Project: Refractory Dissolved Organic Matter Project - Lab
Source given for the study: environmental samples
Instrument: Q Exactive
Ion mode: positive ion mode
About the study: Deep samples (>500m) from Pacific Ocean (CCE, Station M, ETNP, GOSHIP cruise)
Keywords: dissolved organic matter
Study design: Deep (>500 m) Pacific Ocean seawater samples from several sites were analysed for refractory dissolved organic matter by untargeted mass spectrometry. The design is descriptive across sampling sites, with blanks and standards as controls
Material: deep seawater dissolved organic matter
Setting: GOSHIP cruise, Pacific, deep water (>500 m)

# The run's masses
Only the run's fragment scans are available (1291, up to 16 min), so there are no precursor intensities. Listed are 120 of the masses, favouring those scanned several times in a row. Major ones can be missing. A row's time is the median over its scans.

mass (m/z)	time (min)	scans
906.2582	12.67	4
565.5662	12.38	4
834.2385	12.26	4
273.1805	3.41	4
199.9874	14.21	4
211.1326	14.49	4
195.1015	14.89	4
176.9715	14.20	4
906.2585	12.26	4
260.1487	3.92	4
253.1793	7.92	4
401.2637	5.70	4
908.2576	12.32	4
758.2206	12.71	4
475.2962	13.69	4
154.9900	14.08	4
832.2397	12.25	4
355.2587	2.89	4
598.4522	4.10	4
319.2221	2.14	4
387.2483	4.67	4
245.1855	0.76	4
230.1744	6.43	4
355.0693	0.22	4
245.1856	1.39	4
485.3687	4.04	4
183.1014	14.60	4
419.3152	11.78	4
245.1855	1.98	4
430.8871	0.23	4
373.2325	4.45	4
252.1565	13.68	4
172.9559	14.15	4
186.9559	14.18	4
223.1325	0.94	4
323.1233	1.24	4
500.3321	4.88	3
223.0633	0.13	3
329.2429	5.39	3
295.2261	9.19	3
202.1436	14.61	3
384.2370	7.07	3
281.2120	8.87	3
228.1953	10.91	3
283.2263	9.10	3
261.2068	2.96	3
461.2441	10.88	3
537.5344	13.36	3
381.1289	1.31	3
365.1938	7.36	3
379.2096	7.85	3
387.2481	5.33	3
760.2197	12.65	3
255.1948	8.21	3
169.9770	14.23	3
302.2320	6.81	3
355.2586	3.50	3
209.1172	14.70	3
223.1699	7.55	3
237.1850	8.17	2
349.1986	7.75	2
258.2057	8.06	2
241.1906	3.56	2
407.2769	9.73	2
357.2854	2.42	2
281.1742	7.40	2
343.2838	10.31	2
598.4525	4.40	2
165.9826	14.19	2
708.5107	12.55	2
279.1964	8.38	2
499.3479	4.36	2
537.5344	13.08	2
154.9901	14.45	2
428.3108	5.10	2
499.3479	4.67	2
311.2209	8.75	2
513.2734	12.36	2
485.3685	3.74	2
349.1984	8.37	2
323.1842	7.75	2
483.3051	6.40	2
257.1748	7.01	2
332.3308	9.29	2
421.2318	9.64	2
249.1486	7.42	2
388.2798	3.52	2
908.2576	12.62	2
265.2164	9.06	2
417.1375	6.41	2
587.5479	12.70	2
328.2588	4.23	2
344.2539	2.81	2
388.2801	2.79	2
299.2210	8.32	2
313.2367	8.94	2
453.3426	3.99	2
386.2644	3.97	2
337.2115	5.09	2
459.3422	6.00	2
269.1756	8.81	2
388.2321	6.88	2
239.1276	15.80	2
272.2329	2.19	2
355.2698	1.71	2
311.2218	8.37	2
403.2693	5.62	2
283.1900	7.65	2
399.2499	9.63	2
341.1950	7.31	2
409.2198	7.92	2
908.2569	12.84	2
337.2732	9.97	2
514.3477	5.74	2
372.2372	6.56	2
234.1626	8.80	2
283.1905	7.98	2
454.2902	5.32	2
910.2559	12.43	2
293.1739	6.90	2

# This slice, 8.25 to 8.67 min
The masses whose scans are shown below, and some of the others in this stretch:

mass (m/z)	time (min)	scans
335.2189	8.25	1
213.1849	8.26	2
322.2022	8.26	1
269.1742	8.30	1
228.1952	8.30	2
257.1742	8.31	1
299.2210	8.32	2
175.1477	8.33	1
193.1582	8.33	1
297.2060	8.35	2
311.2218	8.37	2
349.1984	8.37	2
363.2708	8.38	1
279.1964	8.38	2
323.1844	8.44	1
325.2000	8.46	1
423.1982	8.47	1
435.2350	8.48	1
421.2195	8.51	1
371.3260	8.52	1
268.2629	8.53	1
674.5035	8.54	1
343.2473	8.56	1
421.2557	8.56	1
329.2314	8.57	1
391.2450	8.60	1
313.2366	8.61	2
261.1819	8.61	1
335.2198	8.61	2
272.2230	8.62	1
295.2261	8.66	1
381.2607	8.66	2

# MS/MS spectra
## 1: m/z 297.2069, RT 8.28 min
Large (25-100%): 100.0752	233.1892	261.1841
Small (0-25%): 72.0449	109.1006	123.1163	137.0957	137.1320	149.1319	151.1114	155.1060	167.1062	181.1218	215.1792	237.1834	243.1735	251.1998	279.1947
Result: Ion formula probably C17H29O4+. This ion alone may not settle the call.
Annotated peaks: 279.1947: C17H27O3+ | 261.1841: C17H25O2+ | 251.1998: C16H27O2+ | 243.1735: C17H23O+ | 233.1892: C16H25O+ | 215.1792: C16H23+ | 181.1218: C11H17O2+ | 167.1062: C10H15O2+ | 137.1320: C10H17+ | 137.0957: C9H13O+ | 123.1163: C9H15+ | 109.1006: C8H13+

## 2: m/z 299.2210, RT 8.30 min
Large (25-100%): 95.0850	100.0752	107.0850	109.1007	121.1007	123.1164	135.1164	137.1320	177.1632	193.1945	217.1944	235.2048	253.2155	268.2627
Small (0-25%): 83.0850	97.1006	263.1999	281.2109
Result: C17H31O4+; most likely C17H30O4 as [M+H]+. No structure assigned.
Annotated peaks: 281.2109: C17H29O3+ | 263.1999: C17H27O2+ | 253.2155: C16H29O2+ | 235.2048: C16H27O+ | 217.1944: C16H25+ | 193.1945: C14H25+ | 177.1632: C13H21+ | 137.1320: C10H17+ | 135.1164: C10H15+ | 123.1164: C9H15+ | 121.1007: C9H13+ | 109.1007: C8H13+ | 107.0850: C8H11+ | 97.1006: C7H13+ | 95.0850: C7H11+ | 83.0850: C6H11+

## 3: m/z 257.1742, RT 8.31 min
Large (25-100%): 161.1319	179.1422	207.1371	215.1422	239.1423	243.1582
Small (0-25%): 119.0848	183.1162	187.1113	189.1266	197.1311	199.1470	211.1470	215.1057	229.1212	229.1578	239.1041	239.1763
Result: Tentatively the lipid FA 13:2;O2 methyl ester (C14H24O4, [M+H]+).
Annotated peaks: 243.1582: C13H23O4+ | 207.1371: C13H19O2+ | 189.1266: C13H17O+ | 187.1113: C13H15O+ | 179.1422: C12H19O+ | 161.1319: C12H17+ | 119.0848: C9H11+

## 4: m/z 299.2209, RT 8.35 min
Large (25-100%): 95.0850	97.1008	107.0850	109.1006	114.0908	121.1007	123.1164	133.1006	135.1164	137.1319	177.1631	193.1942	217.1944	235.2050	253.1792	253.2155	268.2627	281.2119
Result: C17H31O4+; most likely C17H30O4 as [M+H]+. No structure assigned.
Annotated peaks: 253.2155: C16H29O2+ | 253.1792: C15H25O3+ | 235.2050: C16H27O+ | 217.1944: C16H25+ | 193.1942: C14H25+ | 177.1631: C13H21+ | 137.1319: C10H17+ | 135.1164: C10H15+ | 133.1006: C10H13+ | 123.1164: C9H15+ | 121.1007: C9H13+ | 109.1006: C8H13+ | 107.0850: C8H11+ | 97.1008: C7H13+ | 95.0850: C7H11+

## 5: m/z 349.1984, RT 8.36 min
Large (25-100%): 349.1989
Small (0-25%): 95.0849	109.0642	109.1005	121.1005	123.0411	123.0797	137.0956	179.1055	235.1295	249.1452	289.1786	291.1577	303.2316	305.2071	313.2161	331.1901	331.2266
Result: Ion formula probably C20H29O5+.

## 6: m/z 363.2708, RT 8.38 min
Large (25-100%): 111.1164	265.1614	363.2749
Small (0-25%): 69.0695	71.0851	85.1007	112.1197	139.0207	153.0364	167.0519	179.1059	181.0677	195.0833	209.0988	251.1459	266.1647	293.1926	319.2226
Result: Low-mass fragments fit 111.1164 C8H15+, 85.1007 C6H13+, 71.0851 C5H11+, 69.0695 C5H9+. Candidate ion formulas, none certain: C23H39OS+, score 0.18. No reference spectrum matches.

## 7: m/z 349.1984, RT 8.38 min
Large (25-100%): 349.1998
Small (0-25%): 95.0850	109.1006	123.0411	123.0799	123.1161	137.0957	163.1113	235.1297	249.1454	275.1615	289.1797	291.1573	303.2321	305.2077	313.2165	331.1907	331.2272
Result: Ion formula probably C20H29O5+.

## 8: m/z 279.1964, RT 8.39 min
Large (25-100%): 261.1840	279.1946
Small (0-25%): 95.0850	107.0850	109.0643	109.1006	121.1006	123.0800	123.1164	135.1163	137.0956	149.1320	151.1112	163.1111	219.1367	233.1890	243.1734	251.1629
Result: Low-mass fragments fit 163.1111 C11H15O+, 151.1112 C10H15O+, 149.1320 C11H17+, 137.0956 C9H13O+, 135.1163 C10H15+, 123.1164 C9H15+, 123.0800 C8H11O+, 121.1006 C9H13+, 109.1006 C8H13+, 109.0643 C7H9O+, 107.0850 C8H11+, 95.0850 C7H11+. Formula: undetermined. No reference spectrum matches.

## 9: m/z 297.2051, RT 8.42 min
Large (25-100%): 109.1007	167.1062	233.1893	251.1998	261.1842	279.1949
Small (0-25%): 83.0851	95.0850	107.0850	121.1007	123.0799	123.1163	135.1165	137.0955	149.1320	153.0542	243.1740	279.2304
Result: Ion formula C17H29O4+; adduct and structure open.
Annotated peaks: 279.1949: C17H27O3+ | 261.1842: C17H25O2+ | 251.1998: C16H27O2+ | 243.1740: C17H23O+ | 233.1893: C16H25O+ | 167.1062: C10H15O2+ | 153.0542: C8H9O3+ | 149.1320: C11H17+ | 137.0955: C9H13O+ | 135.1165: C10H15+ | 123.1163: C9H15+ | 123.0799: C8H11O+ | 121.1007: C9H13+ | 109.1007: C8H13+ | 107.0850: C8H11+ | 95.0850: C7H11+ | 83.0851: C6H11+

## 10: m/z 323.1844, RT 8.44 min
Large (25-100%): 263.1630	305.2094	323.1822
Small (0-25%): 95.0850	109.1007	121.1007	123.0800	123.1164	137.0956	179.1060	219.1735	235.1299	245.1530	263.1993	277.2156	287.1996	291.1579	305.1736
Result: Ion formula probably C18H27O5+. A better scan would help confirm this.
Annotated peaks: 323.1822: C18H27O5+ precursor | 305.1736: C18H25O4+ | 291.1579: C17H23O4+ | 263.1630: C16H23O3+ | 245.1530: C16H21O2+ | 219.1735: C15H23O+ | 179.1060: C11H15O2+ | 137.0956: C9H13O+ | 123.1164: C9H15+ | 123.0800: C8H11O+ | 121.1007: C9H13+ | 109.1007: C8H13+ | 95.0850: C7H11+

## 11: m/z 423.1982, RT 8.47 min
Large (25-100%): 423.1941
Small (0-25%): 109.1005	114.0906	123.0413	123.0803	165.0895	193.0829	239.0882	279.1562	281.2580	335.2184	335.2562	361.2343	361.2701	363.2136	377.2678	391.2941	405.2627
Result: Low-mass fragments fit 123.0803 C8H11O+, 109.1005 C8H13+. Formula: undetermined. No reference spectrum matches.

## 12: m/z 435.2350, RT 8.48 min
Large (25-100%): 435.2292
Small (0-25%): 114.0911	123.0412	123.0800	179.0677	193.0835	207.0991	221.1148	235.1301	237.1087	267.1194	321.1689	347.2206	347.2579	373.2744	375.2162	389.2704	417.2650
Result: Low-mass fragments fit 123.0800 C8H11O+, 114.0911 C6H12NO+. Formula: undetermined. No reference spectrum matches.

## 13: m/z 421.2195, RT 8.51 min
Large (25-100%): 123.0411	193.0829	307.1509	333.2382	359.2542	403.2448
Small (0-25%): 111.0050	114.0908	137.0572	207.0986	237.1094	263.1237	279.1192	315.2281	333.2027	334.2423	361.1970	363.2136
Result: Precursor loses C2H4O2 to 361.1970. Low-mass fragments fit 114.0908 C6H12NO+. Formula: undetermined. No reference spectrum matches.

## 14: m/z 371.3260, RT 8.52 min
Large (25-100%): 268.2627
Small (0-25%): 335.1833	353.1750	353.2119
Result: Ion formula C21H43N2O3+; adduct and structure open.
Annotated peaks: 268.2627: C17H34NO+

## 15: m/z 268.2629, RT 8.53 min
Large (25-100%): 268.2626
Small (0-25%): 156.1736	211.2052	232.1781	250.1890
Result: Ion formula probably C17H34NO+.

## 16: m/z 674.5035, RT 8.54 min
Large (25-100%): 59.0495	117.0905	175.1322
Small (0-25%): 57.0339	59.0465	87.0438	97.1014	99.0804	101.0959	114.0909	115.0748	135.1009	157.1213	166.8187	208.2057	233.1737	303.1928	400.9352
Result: [M+NH4]+ of C33H68O12, probably PPG (11), CC(O)COC(C)COC(C)COC(C)COC(C)COC(C)COC(C)COC(C)COC(C)COC(C)COC(C)CO. Class: Organooxygen compounds.
Annotated peaks: 233.1737: C12H25O4+ | 175.1322: C9H19O3+ | 117.0905: C6H13O2+ | 115.0748: C6H11O2+ | 101.0959: C6H13O+ | 99.0804: C6H11O+ | 59.0495: C3H7O+ | 57.0339: C3H5O+
Candidates for C33H68O12 [M+NH4]+, with the chance of each: PPG (11), CC(O)COC(C)COC(C)COC(C)COC(C)COC(C)COC(C)COC(C)COC(C)COC(C)COC(C)CO 87% | something else 13%

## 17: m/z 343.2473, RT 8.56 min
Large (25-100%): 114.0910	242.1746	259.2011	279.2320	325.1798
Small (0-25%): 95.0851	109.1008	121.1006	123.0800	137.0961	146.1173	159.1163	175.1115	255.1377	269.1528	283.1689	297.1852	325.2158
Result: Ion formula C19H35O5+; adduct and structure open. A better scan would help confirm this.

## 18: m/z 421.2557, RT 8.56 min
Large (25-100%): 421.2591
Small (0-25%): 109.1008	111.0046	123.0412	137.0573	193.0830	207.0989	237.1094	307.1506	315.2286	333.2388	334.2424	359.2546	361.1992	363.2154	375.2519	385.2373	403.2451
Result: Precursor loses H2O to 403.2451. Low-mass fragments fit 109.1008 C8H13+. Candidate ion formulas, none certain: C22H38NaO6+, score 0.31. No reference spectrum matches.

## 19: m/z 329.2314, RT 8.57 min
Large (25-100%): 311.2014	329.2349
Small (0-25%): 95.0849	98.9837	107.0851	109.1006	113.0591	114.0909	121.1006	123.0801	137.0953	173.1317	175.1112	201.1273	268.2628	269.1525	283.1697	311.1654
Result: Ion formula probably C18H33O5+. This ion alone may not settle the call.
Annotated peaks: 175.1112: C12H15O+ | 173.1317: C13H17+ | 137.0953: C9H13O+ | 123.0801: C8H11O+ | 121.1006: C9H13+ | 113.0591: C6H9O2+ | 109.1006: C8H13+ | 107.0851: C8H11+ | 95.0849: C7H11+

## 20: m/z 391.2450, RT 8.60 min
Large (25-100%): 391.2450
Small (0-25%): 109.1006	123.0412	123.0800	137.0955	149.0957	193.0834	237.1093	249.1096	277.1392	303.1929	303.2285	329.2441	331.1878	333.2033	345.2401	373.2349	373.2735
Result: C21H36NaO5+; most likely C21H36O5 as [M+Na]+. No structure assigned.
Annotated peaks: 391.2450: C21H36NaO5+ precursor | 373.2349: C21H34NaO4+ | 345.2401: C20H34NaO3+ | 331.1878: C18H28NaO4+ | 329.2441: C20H34NaO2+ | 303.2285: C18H32NaO2+ | 303.1929: C17H28NaO3+ | 277.1392: C14H22NaO4+ | 249.1096: C12H18NaO4+ | 237.1093: C11H18NaO4+ | 193.0834: C9H14NaO3+ | 149.0957: C10H13O+ | 137.0955: C9H13O+ | 123.0800: C8H11O+ | 123.0412: C5H8NaO2+ | 109.1006: C8H13+
Candidates for C21H36O5 [M+Na]+, with the chance of each: CCC1OC(=O)C(C)C(O)C(C)C(O)C(C)CC(C)C(=O)C(C)=CC1C 15% | CC1=CCC(C)OC(=O)CC(O)C(C)(C)C(=O)C(C)C(O)C(C)CCC1 8% | Carboprost, CCCCCC(C)(O)C=CC1C(O)CC(O)C1CC=CCCCC(=O)O 8% | CCC1OC(=O)CC(O)C(C)C(O)C(C)CC(C)C(=O)C=CCCC1C (in silico) 3% | something else 66%

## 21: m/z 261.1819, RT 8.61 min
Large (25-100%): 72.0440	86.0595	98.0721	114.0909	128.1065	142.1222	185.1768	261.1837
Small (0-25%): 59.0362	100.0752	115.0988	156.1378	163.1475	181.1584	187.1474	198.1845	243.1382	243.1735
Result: Low-mass fragments fit 163.1475 C12H19+, 156.1378 C9H18NO+, 142.1222 C8H16NO+, 128.1065 C7H14NO+, 114.0909 C6H12NO+, 100.0752 C5H10NO+, 86.0595 C4H8NO+, 72.0440 C3H6NO+. Formula: undetermined. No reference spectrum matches.

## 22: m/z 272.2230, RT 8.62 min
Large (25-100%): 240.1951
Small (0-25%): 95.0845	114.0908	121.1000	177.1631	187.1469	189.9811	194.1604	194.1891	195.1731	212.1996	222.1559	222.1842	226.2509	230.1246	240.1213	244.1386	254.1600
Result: C15H30NO3+; most likely C15H29NO3 as [M+H]+. No structure assigned.
Annotated peaks: 240.1951: C14H26NO2+ | 212.1996: C13H26NO+ | 195.1731: C13H23O+ | 194.1891: C13H24N+ | 187.1469: C14H19+ | 177.1631: C13H21+ | 121.1000: C9H13+ | 114.0908: C6H12NO+ | 95.0845: C7H11+

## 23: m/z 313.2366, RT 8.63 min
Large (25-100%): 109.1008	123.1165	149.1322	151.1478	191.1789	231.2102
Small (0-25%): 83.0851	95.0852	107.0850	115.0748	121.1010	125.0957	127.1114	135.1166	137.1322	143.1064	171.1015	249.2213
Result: C18H33O4+; most likely C18H32O4 as [M+H]+. No structure assigned.
Annotated peaks: 249.2213: C17H29O+ | 231.2102: C17H27+ | 191.1789: C14H23+ | 171.1015: C9H15O3+ | 151.1478: C11H19+ | 149.1322: C11H17+ | 143.1064: C8H15O2+ | 137.1322: C10H17+ | 135.1166: C10H15+ | 127.1114: C8H15O+ | 125.0957: C8H13O+ | 123.1165: C9H15+ | 121.1010: C9H13+ | 115.0748: C6H11O2+ | 109.1008: C8H13+ | 107.0850: C8H11+ | 95.0852: C7H11+ | 83.0851: C6H11+

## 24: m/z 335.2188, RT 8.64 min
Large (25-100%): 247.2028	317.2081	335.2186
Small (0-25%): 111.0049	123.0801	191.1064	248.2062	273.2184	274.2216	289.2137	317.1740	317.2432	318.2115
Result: Elutes with scan 23, and together they fit one molecule, C18H32O4, as [M+H]+ there and [M+Na]+ here. So this ion is probably C18H32NaO4+.
Annotated peaks: 335.2186: C18H32NaO4+ precursor | 317.2081: C18H30NaO3+ | 289.2137: C17H30NaO2+ | 273.2184: C17H30NaO+ | 247.2028: C15H28NaO+ | 111.0049: C3H4NaO3+

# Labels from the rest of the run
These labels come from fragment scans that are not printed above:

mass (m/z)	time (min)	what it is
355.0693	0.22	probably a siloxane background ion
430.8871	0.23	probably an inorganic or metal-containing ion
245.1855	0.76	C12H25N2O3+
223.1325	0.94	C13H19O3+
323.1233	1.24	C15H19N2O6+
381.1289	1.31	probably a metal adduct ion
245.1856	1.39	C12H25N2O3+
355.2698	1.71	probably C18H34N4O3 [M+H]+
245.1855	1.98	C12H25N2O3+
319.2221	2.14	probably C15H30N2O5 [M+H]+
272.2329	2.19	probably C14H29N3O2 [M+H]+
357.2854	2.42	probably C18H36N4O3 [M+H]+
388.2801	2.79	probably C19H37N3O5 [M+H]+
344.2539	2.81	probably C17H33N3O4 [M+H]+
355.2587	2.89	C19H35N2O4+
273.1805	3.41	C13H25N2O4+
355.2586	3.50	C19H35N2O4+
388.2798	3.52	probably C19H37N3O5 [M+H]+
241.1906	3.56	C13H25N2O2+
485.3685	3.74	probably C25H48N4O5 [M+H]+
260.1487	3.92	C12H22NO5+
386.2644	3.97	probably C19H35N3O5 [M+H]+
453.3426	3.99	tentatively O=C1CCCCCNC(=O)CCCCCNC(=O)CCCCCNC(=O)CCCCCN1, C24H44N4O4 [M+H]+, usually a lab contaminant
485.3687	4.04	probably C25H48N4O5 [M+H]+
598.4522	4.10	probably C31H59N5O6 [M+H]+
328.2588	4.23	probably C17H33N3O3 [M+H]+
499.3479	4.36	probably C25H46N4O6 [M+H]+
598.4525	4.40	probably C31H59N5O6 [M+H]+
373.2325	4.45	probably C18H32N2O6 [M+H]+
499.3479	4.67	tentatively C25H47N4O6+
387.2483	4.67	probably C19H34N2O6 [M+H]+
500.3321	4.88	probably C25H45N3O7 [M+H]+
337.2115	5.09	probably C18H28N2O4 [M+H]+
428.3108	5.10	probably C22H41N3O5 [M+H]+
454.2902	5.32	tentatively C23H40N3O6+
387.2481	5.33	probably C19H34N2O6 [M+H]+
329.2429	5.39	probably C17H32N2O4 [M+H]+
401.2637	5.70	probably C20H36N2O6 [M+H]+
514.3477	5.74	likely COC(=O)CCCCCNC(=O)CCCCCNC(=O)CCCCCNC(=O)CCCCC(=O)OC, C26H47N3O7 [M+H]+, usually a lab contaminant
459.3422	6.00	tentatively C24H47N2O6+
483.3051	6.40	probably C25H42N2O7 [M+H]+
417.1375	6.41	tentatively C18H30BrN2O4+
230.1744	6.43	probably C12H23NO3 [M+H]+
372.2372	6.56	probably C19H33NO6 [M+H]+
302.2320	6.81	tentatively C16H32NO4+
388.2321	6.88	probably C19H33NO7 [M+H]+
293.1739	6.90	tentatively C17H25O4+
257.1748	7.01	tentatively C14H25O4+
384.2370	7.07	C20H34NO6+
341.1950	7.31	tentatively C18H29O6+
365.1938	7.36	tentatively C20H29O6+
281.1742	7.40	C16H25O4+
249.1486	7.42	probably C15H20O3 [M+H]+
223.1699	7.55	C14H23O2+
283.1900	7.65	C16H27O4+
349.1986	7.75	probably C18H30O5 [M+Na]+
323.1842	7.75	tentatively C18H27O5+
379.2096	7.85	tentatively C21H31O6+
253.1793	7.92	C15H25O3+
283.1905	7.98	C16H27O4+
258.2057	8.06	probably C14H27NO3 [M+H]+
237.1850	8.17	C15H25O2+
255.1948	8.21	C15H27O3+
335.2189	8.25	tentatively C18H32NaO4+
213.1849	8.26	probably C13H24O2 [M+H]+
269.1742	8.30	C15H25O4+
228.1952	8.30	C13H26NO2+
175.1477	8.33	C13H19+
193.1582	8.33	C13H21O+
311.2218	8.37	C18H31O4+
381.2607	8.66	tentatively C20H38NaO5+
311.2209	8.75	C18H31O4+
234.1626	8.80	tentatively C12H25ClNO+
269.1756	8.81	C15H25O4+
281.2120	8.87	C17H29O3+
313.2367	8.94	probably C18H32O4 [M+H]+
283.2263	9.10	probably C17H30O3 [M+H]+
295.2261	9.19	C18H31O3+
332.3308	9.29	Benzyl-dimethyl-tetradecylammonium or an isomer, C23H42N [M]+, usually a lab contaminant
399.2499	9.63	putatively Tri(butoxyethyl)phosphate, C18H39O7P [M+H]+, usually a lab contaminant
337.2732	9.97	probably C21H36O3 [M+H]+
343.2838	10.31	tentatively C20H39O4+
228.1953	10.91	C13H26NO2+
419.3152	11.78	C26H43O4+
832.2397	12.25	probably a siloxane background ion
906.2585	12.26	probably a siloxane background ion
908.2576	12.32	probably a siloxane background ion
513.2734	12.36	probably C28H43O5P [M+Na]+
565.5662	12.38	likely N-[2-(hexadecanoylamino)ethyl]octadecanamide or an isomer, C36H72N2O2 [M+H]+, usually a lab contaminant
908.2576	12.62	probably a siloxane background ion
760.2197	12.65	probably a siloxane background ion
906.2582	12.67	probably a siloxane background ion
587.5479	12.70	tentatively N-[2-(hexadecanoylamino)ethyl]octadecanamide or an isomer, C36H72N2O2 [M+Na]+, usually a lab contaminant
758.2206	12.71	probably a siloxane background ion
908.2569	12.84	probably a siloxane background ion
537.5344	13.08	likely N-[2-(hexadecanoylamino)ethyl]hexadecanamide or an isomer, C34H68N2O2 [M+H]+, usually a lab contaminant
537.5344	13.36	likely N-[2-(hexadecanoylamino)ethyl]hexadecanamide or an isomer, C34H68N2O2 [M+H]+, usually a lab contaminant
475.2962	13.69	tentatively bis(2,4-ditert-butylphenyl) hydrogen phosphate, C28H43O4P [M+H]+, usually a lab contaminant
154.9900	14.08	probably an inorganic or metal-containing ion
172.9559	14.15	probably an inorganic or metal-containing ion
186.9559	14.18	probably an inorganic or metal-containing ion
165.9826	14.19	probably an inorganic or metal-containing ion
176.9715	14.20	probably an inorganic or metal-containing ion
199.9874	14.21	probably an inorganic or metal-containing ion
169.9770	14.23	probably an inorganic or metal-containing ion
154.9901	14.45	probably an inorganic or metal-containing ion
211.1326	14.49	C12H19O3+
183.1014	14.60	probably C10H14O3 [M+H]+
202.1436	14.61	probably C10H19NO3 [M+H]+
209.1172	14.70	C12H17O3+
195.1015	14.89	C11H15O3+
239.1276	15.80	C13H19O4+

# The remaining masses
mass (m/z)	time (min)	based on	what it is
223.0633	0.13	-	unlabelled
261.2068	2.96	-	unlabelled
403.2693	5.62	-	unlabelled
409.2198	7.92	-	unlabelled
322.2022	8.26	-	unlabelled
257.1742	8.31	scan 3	tentatively FA 13:2;O2 methyl ester, C14H24O4 [M+H]+
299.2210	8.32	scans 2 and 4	probably C17H30O4 [M+H]+
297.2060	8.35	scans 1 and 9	tentatively C17H29O4+
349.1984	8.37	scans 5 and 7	tentatively C20H29O5+
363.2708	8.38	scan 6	unlabelled
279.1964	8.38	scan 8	unlabelled
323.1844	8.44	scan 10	tentatively C18H27O5+
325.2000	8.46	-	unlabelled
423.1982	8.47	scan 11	unlabelled
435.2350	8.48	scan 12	unlabelled
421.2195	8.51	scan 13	unlabelled
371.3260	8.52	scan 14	C21H43N2O3+
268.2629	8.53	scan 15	tentatively C17H34NO+
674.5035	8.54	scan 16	likely PPG (11), C33H68O12 [M+NH4]+, usually a lab contaminant
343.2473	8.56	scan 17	probably C19H35O5+
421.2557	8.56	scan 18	unlabelled
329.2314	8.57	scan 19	tentatively C18H33O5+
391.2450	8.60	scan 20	probably C21H36O5 [M+Na]+
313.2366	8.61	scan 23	probably C18H32O4 [M+H]+
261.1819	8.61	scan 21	unlabelled
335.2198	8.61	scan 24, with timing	probably [M+Na]+ of the molecule that gives 313.2366 (C18H32O4)
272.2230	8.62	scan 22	probably C15H29NO3 [M+H]+
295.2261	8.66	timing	probably [M+H-H2O]+ of the molecule that gives 313.2366 (C18H32O4)
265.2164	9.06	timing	probably [M+H-H2O]+ of the molecule that gives 283.2263 (C17H30O3)
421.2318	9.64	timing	probably [M+Na]+ of the molecule that gives 399.2499 (putatively Tri(butoxyethyl)phosphate), usually a lab contaminant
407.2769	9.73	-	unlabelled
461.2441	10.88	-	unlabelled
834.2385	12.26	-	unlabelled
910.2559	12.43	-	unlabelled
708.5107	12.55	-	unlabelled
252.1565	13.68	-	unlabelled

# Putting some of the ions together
- At 8.61 min, 3 masses probably come from one molecule, C18H32O4: 313.2366 [M+H]+, 335.2198 [M+Na]+ and 295.2261 [M+H-H2O]+.
- At 9.10 min, 2 masses probably come from one molecule, C17H30O3: 283.2263 [M+H]+ and 265.2164 [M+H-H2O]+.
- At 9.63 min, 2 masses probably come from one molecule, putatively Tri(butoxyethyl)phosphate (C18H39O7P), usually a lab contaminant: 399.2499 [M+H]+ and 421.2318 [M+Na]+.